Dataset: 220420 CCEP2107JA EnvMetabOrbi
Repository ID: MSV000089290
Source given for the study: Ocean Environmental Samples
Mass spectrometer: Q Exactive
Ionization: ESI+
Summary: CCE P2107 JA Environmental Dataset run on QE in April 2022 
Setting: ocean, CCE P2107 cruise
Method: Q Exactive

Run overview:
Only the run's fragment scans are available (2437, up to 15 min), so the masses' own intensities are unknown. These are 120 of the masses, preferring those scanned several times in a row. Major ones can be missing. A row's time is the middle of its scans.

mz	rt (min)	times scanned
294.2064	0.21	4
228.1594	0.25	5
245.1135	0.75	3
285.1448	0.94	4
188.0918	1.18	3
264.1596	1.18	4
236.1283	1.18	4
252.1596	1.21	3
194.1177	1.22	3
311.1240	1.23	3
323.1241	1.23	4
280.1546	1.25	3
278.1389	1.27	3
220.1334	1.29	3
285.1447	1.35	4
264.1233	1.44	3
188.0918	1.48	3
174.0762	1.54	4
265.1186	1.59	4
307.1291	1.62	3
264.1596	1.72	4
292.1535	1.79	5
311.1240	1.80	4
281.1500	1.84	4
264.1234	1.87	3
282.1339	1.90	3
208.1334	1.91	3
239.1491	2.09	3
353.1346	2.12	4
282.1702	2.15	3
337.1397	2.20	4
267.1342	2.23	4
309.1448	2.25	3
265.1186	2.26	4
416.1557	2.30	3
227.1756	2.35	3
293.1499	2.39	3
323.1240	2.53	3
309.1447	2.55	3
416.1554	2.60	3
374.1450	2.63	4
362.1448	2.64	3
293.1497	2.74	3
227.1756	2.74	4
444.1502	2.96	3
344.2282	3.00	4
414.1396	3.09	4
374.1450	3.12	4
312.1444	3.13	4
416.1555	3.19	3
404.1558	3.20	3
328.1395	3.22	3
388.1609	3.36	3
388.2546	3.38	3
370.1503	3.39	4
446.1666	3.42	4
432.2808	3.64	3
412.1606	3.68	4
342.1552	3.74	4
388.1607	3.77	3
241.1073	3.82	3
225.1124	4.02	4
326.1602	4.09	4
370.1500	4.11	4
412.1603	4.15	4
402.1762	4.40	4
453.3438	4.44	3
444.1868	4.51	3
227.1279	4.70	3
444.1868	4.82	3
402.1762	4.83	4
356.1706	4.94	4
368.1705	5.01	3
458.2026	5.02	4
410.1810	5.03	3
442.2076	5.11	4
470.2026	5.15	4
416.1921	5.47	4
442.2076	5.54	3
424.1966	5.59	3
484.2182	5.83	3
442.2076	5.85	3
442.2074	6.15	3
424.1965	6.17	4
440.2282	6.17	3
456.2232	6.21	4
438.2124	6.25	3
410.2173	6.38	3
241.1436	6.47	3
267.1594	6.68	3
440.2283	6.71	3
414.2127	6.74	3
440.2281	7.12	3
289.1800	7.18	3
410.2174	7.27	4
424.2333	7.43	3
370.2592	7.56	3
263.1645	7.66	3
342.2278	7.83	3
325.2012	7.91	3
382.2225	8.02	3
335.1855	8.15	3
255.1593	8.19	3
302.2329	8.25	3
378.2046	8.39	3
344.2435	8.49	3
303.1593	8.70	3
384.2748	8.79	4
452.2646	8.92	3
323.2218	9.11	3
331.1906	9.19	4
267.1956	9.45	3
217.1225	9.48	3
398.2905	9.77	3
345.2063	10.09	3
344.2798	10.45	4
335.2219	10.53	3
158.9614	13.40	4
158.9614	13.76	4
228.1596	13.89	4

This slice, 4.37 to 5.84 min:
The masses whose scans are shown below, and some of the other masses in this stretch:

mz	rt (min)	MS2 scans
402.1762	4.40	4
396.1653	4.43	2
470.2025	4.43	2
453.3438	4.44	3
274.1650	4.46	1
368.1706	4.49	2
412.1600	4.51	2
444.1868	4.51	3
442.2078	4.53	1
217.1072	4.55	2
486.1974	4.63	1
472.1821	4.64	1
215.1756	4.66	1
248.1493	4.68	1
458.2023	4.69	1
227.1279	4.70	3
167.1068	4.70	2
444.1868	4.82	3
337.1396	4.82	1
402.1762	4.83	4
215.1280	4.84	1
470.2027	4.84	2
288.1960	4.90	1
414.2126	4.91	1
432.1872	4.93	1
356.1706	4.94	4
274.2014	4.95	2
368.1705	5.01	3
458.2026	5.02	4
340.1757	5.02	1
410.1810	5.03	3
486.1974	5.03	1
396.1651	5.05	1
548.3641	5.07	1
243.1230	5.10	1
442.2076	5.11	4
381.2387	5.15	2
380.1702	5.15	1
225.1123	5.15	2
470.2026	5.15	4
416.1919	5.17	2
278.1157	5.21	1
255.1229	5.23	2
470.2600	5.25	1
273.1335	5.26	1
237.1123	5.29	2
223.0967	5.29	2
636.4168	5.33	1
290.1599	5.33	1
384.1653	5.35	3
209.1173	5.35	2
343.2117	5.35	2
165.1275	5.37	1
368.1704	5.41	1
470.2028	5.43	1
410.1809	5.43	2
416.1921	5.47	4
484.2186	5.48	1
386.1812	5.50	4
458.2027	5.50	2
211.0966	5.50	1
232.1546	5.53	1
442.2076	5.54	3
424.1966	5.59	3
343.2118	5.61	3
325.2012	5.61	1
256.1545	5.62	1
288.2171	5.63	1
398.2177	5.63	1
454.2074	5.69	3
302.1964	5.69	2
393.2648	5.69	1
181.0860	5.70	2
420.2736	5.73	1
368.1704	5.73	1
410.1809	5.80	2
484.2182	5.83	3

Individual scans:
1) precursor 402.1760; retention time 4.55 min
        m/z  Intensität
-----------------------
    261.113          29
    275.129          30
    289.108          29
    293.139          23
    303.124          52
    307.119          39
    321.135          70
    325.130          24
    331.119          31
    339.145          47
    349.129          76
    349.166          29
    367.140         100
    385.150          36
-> Likely formula C18H24O9 ([M+NH4]+, ion C18H28NO9+). (p = 0.97).
Annotated peaks:
- 261.113: C15H17O4+
- 275.129: C16H19O4+
- 289.108: C16H17O5+
- 293.139: C16H21O5+
- 303.124: C17H19O5+
- 307.119: C16H19O6+
- 321.135: C17H21O6+
- 331.119: C18H19O6+
- 349.129: C18H21O7+ (loss of 2 H2O + NH3)
- 385.150: C18H25O9+ (loss of NH3)

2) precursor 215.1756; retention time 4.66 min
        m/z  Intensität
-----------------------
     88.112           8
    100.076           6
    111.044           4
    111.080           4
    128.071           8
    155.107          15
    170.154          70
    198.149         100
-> Tentatively N'-pentylhexanediamide, CCCCCNC(=O)CCCCC(N)=O (C11H22N2O2, [M+H]+). (p = 0.53). Class: Fatty Acyls.
Annotated peaks:
- 88.112: C5H14N+
- 100.076: C5H10NO+
- 111.044: C6H7O2+
- 111.080: C7H11O+
- 128.071: C6H10NO2+ (loss of C5H13N)
- 155.107: C9H15O2+ (loss of C2H8N2)
- 170.154: C10H20NO+ (loss of CH3NO)
- 198.149: C11H20NO2+ (loss of NH3)
Possible structures for C11H22N2O2 [M+H]+ (probability):
- N'-pentylhexanediamide, CCCCCNC(=O)CCCCC(N)=O: 0.53
- N'-(3-methylbutyl)hexanediamide, CC(C)CCNC(=O)CCCCC(N)=O: 0.09
- not listed: 0.38

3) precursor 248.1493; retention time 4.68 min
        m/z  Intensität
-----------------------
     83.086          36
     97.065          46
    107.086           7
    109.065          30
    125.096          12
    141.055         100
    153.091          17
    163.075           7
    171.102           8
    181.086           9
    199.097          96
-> Likely formula C11H18O5 ([M+NH4]+, ion C11H22NO5+). (p = 0.99).
Annotated peaks:
- 83.086: C6H11+
- 97.065: C6H9O+
- 107.086: C8H11+
- 109.065: C7H9O+
- 125.096: C8H13O+
- 153.091: C9H13O2+
- 163.075: C10H11O2+
- 171.102: C9H15O3+ (loss of C2H7NO2)
- 181.086: C10H13O3+
- 199.097: C10H15O4+

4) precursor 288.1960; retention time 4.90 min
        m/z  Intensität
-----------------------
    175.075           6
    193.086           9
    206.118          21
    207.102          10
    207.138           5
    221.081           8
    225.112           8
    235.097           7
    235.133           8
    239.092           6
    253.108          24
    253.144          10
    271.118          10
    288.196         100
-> Ion formula probably C18H26NO2+.

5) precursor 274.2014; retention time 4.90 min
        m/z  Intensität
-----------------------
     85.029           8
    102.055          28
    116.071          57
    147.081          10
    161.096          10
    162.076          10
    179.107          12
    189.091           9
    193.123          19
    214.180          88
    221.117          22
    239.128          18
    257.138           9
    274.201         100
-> Tentatively CCCCCC(CC)NC(C(=O)O)C(C)OC(C)=O or a related isomer (C14H27NO4, [M+H]+). (p = 0.52).
Annotated peaks:
- 85.029: C4H5O2+
- 102.055: C4H8NO2+
- 116.071: C5H10NO2+
- 147.081: C10H11O+
- 161.096: C11H13O+
- 162.076: C6H12NO4+
- 179.107: C11H15O2+
- 193.123: C12H17O2+
- 214.180: C12H24NO2+ (loss of C2H4O2)
- 274.201: C14H28NO4+ precursor
Possible structures for C14H27NO4 [M+H]+ (probability):
- CCCCCC(CC)NC(C(=O)O)C(C)OC(C)=O: 0.14
- 3-[2-carboxyethyl(octyl)amino]propanoic acid, CCCCCCCCN(CCC(=O)O)CCC(=O)O: 0.04
- not listed: 0.82

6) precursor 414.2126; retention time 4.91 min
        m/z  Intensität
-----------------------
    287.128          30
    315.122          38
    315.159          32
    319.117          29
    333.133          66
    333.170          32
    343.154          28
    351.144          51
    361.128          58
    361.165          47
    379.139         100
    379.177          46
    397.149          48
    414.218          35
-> Likely formula C20H28O8 ([M+NH4]+, ion C20H32NO8+). (p = 0.98).
Annotated peaks:
- 287.128: C17H19O4+
- 315.122: C18H19O5+
- 315.159: C19H23O4+
- 319.117: C17H19O6+
- 333.133: C18H21O6+
- 333.170: C19H25O5+
- 343.154: C20H23O5+
- 351.144: C18H23O7+
- 361.165: C20H25O6+ (loss of 2 H2O + NH3)

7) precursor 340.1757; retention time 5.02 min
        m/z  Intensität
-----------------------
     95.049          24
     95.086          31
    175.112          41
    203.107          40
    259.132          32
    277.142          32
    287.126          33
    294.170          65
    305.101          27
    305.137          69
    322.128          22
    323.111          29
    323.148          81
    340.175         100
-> The ion is C17H26NO6+. (p = 1.00).
Annotated peaks:
- 95.049: C6H7O+
- 95.086: C7H11+
- 175.112: C12H15O+
- 203.107: C13H15O2+
- 294.170: C16H24NO4+ (loss of CH2O2)
- 340.175: C17H26NO6+ precursor

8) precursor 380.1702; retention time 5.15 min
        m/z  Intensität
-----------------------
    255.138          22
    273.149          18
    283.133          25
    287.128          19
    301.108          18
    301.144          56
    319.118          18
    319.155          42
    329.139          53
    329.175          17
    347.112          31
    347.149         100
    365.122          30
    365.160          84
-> Ion formula probably C19H26NO7+. This ion alone may not settle the call. (p = 0.90).
Annotated peaks:
- 255.138: C17H19O2+
- 273.149: C17H21O3+
- 283.133: C18H19O3+
- 287.128: C17H19O4+ (loss of C2H7NO3)
- 301.108: C17H17O5+
- 301.144: C18H21O4+ (loss of CH5NO3)
- 319.118: C17H19O6+ (loss of C2H7NO)
- 319.155: C18H23O5+ (loss of CH3NO2)

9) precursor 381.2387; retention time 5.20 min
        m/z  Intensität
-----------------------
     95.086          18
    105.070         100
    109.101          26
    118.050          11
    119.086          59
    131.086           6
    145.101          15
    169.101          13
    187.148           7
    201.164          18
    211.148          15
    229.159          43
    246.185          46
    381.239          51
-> Formula candidates: C20H33N2O5+, score 0.76. Assuming C20H33N2O5+: fragment formulas: 246.185 C16H24NO+, 229.159 C16H21O+, 201.164 C15H21+, 187.148 C14H19+, 169.101 C13H13+, 131.086 C10H11+, 119.086 C9H11+, 118.050 C4H8NO3+, 109.101 C8H13+, 105.070 C8H9+, 95.086 C7H11+. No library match.

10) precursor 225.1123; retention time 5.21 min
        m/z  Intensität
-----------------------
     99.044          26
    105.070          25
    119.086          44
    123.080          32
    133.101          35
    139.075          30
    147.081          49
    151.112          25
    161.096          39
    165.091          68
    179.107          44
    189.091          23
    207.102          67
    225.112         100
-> The ion is C12H17O4+. This scan alone may not settle the call. (p = 0.98).
Annotated peaks:
- 99.044: C5H7O2+
- 105.070: C8H9+
- 119.086: C9H11+
- 123.080: C8H11O+
- 139.075: C8H11O2+ (loss of C4H6O2)
- 147.081: C10H11O+ (loss of C2H6O3)
- 151.112: C10H15O+ (loss of C2H2O3)
- 161.096: C11H13O+ (loss of CH2O2 + H2O)
- 165.091: C10H13O2+ (loss of C2H4O2)
- 179.107: C11H15O2+ (loss of CH2O2)
- 189.091: C12H13O2+ (loss of 2 H2O)
- 207.102: C12H15O3+ (loss of H2O)
- 225.112: C12H17O4+ precursor

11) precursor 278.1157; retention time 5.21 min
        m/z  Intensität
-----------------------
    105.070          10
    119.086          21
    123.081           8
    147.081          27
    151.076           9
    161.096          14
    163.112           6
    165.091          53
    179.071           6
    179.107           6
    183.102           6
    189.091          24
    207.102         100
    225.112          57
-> Small ions: 165.091 C10H13O2+, 163.112 C11H15O+, 151.076 C9H11O2+, 123.081 C8H11O+, 119.086 C9H11+, 105.070 C8H9+. Formula candidates: C11H21NO5P+, score 0.33. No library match.

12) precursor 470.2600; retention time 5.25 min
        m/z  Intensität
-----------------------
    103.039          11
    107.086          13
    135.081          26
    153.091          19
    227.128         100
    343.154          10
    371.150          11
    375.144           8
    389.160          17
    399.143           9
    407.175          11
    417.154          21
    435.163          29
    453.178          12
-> Small ions: 153.091 C9H13O2+, 135.081 C9H11O+, 107.086 C8H11+, 103.039 C4H7O3+. Formula: undetermined. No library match.

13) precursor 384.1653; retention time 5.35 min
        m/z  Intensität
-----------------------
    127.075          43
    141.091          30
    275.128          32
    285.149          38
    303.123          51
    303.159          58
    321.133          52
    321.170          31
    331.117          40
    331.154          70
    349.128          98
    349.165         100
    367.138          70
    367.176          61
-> Likely formula C18H22O8 ([M+NH4]+, ion C18H26NO8+). (p = 0.96).
Annotated peaks:
- 127.075: C7H11O2+
- 141.091: C8H13O2+
- 275.128: C16H19O4+
- 303.123: C17H19O5+
- 321.133: C17H21O6+ (loss of CH5NO2)
- 331.117: C18H19O6+ (loss of 2 H2O + NH3)
- 349.128: C18H21O7+ (loss of H2O + NH3)

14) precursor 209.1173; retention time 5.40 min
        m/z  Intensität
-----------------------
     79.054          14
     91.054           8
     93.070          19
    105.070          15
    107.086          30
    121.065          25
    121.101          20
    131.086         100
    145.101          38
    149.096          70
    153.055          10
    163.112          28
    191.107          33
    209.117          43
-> The ion is C12H17O3+. (p = 1.00).
Annotated peaks:
- 79.054: C6H7+
- 91.054: C7H7+
- 93.070: C7H9+
- 105.070: C8H9+
- 107.086: C8H11+
- 121.065: C8H9O+ (loss of C4H8O2)
- 131.086: C10H11+ (loss of C2H6O3)
- 149.096: C10H13O+ (loss of C2H4O2)
- 153.055: C8H9O3+ (loss of C4H8)
- 163.112: C11H15O+ (loss of CH2O2)
- 191.107: C12H15O2+ (loss of H2O)
- 209.117: C12H17O3+ precursor

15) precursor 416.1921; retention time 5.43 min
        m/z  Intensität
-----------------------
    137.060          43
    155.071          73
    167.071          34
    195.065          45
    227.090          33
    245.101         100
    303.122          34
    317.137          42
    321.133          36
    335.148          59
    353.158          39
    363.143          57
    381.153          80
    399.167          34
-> Likely formula C19H26O9 ([M+NH4]+, ion C19H30NO9+).

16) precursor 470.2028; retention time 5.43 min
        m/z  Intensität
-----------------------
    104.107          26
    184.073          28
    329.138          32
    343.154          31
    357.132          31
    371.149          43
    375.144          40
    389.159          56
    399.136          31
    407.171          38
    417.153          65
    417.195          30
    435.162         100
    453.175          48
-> The ion is C22H32NO10+. (p = 1.00).
Annotated peaks:
- 329.138: C19H21O5+
- 343.154: C20H23O5+
- 371.149: C21H23O6+
- 375.144: C20H23O7+
- 389.159: C21H25O7+
- 407.171: C21H27O8+ (loss of CH5NO2)
- 453.175: C22H29O10+ (loss of NH3)

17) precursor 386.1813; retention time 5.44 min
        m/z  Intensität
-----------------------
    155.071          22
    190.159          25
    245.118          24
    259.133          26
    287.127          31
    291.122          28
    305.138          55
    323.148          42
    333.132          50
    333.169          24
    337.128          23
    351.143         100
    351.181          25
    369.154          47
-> The ion is C18H28NO8+. (p = 1.00).
Annotated peaks:
- 155.071: C8H11O3+
- 190.159: C13H20N+
- 245.118: C15H17O3+
- 259.133: C16H19O3+
- 287.127: C17H19O4+
- 291.122: C16H19O5+
- 305.138: C17H21O5+
- 323.148: C17H23O6+ (loss of CH5NO2)
- 337.128: C17H21O7+

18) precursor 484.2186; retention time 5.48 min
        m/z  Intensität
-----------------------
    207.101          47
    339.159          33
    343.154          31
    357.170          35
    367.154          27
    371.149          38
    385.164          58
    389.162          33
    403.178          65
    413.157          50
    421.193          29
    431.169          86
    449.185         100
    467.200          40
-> Likely formula C23H30O10 ([M+NH4]+, ion C23H34NO10+). (p = 0.88).
Annotated peaks:
- 207.101: C12H15O3+
- 339.159: C21H23O4+
- 343.154: C20H23O5+
- 357.170: C21H25O5+
- 367.154: C22H23O5+
- 371.149: C21H23O6+
- 385.164: C22H25O6+

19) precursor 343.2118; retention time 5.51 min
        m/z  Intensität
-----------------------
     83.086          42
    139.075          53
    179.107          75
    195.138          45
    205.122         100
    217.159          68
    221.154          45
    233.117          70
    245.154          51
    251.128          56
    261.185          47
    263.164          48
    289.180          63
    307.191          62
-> Likely formula C18H30O6 ([M+H]+, ion C18H31O6+). (p = 0.91).
Annotated peaks:
- 83.086: C6H11+
- 139.075: C8H11O2+
- 179.107: C11H15O2+
- 195.138: C12H19O2+
- 217.159: C15H21O+
- 221.154: C14H21O2+
- 245.154: C16H21O2+
- 261.185: C17H25O2+
- 263.164: C16H23O3+
- 289.180: C18H25O3+ (loss of 3 H2O)
- 307.191: C18H27O4+ (loss of 2 H2O)

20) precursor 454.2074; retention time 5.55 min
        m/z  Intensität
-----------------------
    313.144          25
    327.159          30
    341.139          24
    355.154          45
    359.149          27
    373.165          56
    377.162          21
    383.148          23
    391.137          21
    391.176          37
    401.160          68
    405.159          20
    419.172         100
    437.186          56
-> Likely formula C22H28O9 ([M+NH4]+, ion C22H32NO9+). (p = 0.96). Class: Prenol lipids.
Annotated peaks:
- 313.144: C19H21O4+
- 327.159: C20H23O4+
- 341.139: C20H21O5+
- 355.154: C21H23O5+
- 359.149: C20H23O6+
- 373.165: C21H25O6+
- 391.176: C21H27O7+ (loss of CH5NO2)
- 401.160: C22H25O7+ (loss of 2 H2O + NH3)

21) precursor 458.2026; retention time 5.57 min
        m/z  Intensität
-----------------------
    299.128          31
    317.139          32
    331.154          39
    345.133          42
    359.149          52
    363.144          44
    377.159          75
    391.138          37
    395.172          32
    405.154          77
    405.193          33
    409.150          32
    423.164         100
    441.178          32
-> Likely formula C21H28O10 ([M+NH4]+, ion C21H32NO10+). (p = 0.98).
Annotated peaks:
- 299.128: C18H19O4+
- 317.139: C18H21O5+
- 331.154: C19H23O5+
- 345.133: C19H21O6+
- 359.149: C20H23O6+
- 363.144: C19H23O7+
- 377.159: C20H25O7+
- 405.154: C21H25O8+ (loss of 2 H2O + NH3)
- 409.150: C20H25O9+

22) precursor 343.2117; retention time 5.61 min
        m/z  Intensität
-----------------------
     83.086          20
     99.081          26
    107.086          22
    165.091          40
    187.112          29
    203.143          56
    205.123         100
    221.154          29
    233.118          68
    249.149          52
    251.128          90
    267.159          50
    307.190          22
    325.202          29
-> Ion formula probably C18H31O6+. (p = 0.81).
Annotated peaks:
- 83.086: C6H11+
- 99.081: C6H11O+
- 107.086: C8H11+
- 165.091: C10H13O2+
- 187.112: C13H15O+
- 221.154: C14H21O2+
- 249.149: C15H21O3+
- 267.159: C15H23O4+ (loss of C3H8O2)
- 307.190: C18H27O4+ (loss of 2 H2O)
- 325.202: C18H29O5+ (loss of H2O)

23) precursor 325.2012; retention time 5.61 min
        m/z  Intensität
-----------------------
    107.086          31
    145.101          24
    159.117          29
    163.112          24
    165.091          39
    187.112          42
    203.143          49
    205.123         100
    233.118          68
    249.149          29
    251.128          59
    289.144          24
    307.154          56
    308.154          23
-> Comes out with scan 19, and together they fit one molecule, C18H30O6, as [M+H]+ there and [M+H-H2O]+ here. So this ion is probably C18H29O5+.
Annotated peaks:
- 107.086: C8H11+
- 159.117: C12H15+
- 163.112: C11H15O+
- 165.091: C10H13O2+
- 203.143: C14H19O+
- 205.123: C13H17O2+
- 249.149: C15H21O3+ (loss of C3H8O2)
- 251.128: C14H19O4+ (loss of C4H10O)

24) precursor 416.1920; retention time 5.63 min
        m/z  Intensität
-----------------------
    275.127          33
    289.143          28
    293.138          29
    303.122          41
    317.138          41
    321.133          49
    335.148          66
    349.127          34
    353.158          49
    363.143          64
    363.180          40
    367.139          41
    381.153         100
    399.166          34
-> Likely formula C19H26O9 ([M+NH4]+, ion C19H30NO9+).

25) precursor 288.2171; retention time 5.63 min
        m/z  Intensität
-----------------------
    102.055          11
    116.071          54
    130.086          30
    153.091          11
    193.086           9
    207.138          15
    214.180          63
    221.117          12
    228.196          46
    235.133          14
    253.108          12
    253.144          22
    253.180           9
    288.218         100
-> Losses from the precursor: H2O + NH3 to 253.180, C2H4O2 to 228.196. Small ions: 130.086 C6H12NO2+, 116.071 C5H10NO2+, 102.055 C4H8NO2+. Formula candidates: C15H30NO4+, score 0.25. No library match.

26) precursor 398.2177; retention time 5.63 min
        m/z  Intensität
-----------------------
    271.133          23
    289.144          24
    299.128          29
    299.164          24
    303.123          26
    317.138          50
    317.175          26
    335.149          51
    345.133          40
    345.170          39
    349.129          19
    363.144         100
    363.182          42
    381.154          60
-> Likely formula C20H28O7 ([M+NH4]+, ion C20H32NO7+). (p = 0.87).
Annotated peaks:
- 271.133: C17H19O3+
- 289.144: C17H21O4+
- 299.128: C18H19O4+
- 299.164: C19H23O3+
- 303.123: C17H19O5+
- 317.138: C18H21O5+
- 317.175: C19H25O4+
- 335.149: C18H23O6+
- 345.170: C20H25O5+ (loss of 2 H2O + NH3)
- 363.182: C20H27O6+ (loss of H2O + NH3)

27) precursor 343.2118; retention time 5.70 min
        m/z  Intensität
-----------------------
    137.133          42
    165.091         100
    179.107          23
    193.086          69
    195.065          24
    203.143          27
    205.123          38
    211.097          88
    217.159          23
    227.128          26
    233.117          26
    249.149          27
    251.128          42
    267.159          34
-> Likely formula C18H30O6 ([M+H]+, ion C18H31O6+). (p = 0.80).
Annotated peaks:
- 137.133: C10H17+
- 165.091: C10H13O2+
- 179.107: C11H15O2+
- 211.097: C11H15O4+
- 217.159: C15H21O+
- 227.128: C12H19O4+
- 249.149: C15H21O3+
- 267.159: C15H23O4+ (loss of C3H8O2)

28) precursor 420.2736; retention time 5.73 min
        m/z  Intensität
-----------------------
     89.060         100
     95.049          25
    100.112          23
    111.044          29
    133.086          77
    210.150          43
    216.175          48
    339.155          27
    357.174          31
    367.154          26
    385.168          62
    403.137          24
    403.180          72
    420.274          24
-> Small ions: 111.044 C6H7O2+, 100.112 C6H14N+, 95.049 C6H7O+, 89.060 C4H9O2+. Commonly read as 89.060 (polyethylene glycol unit), though other structures fit. Formula: undetermined. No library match.

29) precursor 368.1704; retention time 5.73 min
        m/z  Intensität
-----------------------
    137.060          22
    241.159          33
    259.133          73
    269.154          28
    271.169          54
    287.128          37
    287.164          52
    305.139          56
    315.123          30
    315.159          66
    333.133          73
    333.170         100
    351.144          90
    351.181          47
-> Likely formula C18H22O7 ([M+NH4]+, ion C18H26NO7+). (p = 0.95).
Annotated peaks:
- 137.060: C8H9O2+
- 241.159: C17H21O+
- 259.133: C16H19O3+
- 287.128: C17H19O4+
- 305.139: C17H21O5+ (loss of CH5NO2)
- 315.123: C18H19O5+ (loss of 2 H2O + NH3)
- 333.133: C18H21O6+ (loss of H2O + NH3)
- 351.144: C18H23O7+ (loss of NH3)

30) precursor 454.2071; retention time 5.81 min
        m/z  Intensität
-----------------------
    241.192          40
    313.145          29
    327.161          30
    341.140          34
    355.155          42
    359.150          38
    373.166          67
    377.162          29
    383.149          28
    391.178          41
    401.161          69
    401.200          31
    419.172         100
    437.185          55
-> The ion is C22H32NO9+.

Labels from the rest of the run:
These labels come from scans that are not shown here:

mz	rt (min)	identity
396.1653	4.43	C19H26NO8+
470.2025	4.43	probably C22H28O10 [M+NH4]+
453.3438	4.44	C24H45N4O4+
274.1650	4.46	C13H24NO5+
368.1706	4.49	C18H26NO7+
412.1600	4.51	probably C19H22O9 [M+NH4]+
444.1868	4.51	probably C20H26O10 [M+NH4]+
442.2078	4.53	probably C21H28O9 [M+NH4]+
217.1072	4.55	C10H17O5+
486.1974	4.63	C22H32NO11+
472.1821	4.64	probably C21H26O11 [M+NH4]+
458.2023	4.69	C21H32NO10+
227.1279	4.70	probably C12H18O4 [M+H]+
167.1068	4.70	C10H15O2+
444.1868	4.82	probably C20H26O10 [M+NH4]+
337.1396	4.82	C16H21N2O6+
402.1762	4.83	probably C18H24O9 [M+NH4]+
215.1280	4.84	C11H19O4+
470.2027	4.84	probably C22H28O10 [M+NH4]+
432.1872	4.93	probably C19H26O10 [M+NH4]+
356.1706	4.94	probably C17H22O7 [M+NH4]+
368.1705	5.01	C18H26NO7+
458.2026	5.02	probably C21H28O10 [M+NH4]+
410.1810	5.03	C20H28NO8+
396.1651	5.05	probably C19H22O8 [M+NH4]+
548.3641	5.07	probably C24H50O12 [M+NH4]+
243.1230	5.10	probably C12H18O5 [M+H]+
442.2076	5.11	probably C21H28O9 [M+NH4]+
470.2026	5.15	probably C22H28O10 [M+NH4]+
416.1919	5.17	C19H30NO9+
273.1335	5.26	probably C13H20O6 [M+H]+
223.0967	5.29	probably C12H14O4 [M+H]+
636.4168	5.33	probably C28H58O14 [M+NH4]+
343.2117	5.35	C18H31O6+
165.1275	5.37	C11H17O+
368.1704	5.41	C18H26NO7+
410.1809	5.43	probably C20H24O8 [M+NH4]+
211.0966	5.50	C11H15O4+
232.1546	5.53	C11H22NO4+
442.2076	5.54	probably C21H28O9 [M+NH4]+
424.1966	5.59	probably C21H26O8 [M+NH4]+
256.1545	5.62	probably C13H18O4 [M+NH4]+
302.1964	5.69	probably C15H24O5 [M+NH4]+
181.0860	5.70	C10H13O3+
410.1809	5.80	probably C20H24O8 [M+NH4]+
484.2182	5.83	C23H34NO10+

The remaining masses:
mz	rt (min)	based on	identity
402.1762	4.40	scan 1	probably C18H24O9 [M+NH4]+
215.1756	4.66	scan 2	tentatively N'-pentylhexanediamide, C11H22N2O2 [M+H]+
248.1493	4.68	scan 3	probably C11H18O5 [M+NH4]+
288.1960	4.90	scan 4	tentatively C18H26NO2+
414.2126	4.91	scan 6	probably C20H28O8 [M+NH4]+
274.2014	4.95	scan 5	tentatively CCCCCC(CC)NC(C(=O)O)C(C)OC(C)=O or an isomer, C14H27NO4 [M+H]+
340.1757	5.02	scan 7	C17H26NO6+
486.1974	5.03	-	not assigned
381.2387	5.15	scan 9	not assigned
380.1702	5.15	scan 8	tentatively C19H26NO7+
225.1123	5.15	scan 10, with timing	probably [M+H-H2O]+ of the molecule that gives 243.1230 (C12H18O5)
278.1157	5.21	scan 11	not assigned
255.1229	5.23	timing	probably [M+H-H2O]+ of the molecule that gives 273.1335 (C13H20O6)
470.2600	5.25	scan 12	not assigned
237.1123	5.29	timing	probably [M+H-2H2O]+ of the molecule that gives 273.1335 (C13H20O6)
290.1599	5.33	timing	probably [M+NH4]+ of the molecule that gives 273.1335 (C13H20O6)
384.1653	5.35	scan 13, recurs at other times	probably C18H22O8 [M+NH4]+ (perhaps background, or a peak's tail)
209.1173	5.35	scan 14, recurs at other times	C12H17O3+ (perhaps background, or a peak's tail)
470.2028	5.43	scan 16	C22H32NO10+
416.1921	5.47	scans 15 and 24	probably C19H26O9 [M+NH4]+
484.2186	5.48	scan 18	probably C23H30O10 [M+NH4]+
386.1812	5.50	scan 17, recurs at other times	C18H28NO8+ (perhaps background, or a peak's tail)
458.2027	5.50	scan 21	probably C21H28O10 [M+NH4]+
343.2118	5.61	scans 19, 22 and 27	probably C18H30O6 [M+H]+
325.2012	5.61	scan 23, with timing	probably [M+H-H2O]+ of the molecule that gives 343.2118 (C18H30O6)
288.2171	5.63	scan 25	not assigned
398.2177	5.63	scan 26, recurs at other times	probably C20H28O7 [M+NH4]+ (perhaps background, or a peak's tail)
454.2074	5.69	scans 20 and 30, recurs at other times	probably C22H28O9 [M+NH4]+ (perhaps background, or a peak's tail)
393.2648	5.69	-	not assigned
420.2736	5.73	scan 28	not assigned
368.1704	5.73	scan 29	probably C18H22O7 [M+NH4]+

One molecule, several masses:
- At 5.10 min, 2 masses probably come from one molecule, C12H18O5: 243.1230 [M+H]+ and 225.1123 [M+H-H2O]+.
- At 5.26 min, 4 masses probably come from one molecule, C13H20O6: 273.1335 [M+H]+, 290.1599 [M+NH4]+, 255.1229 [M+H-H2O]+ and 237.1123 [M+H-2H2O]+.
- At 5.61 min, 2 masses probably come from one molecule, C18H30O6: 343.2118 [M+H]+ and 325.2012 [M+H-H2O]+.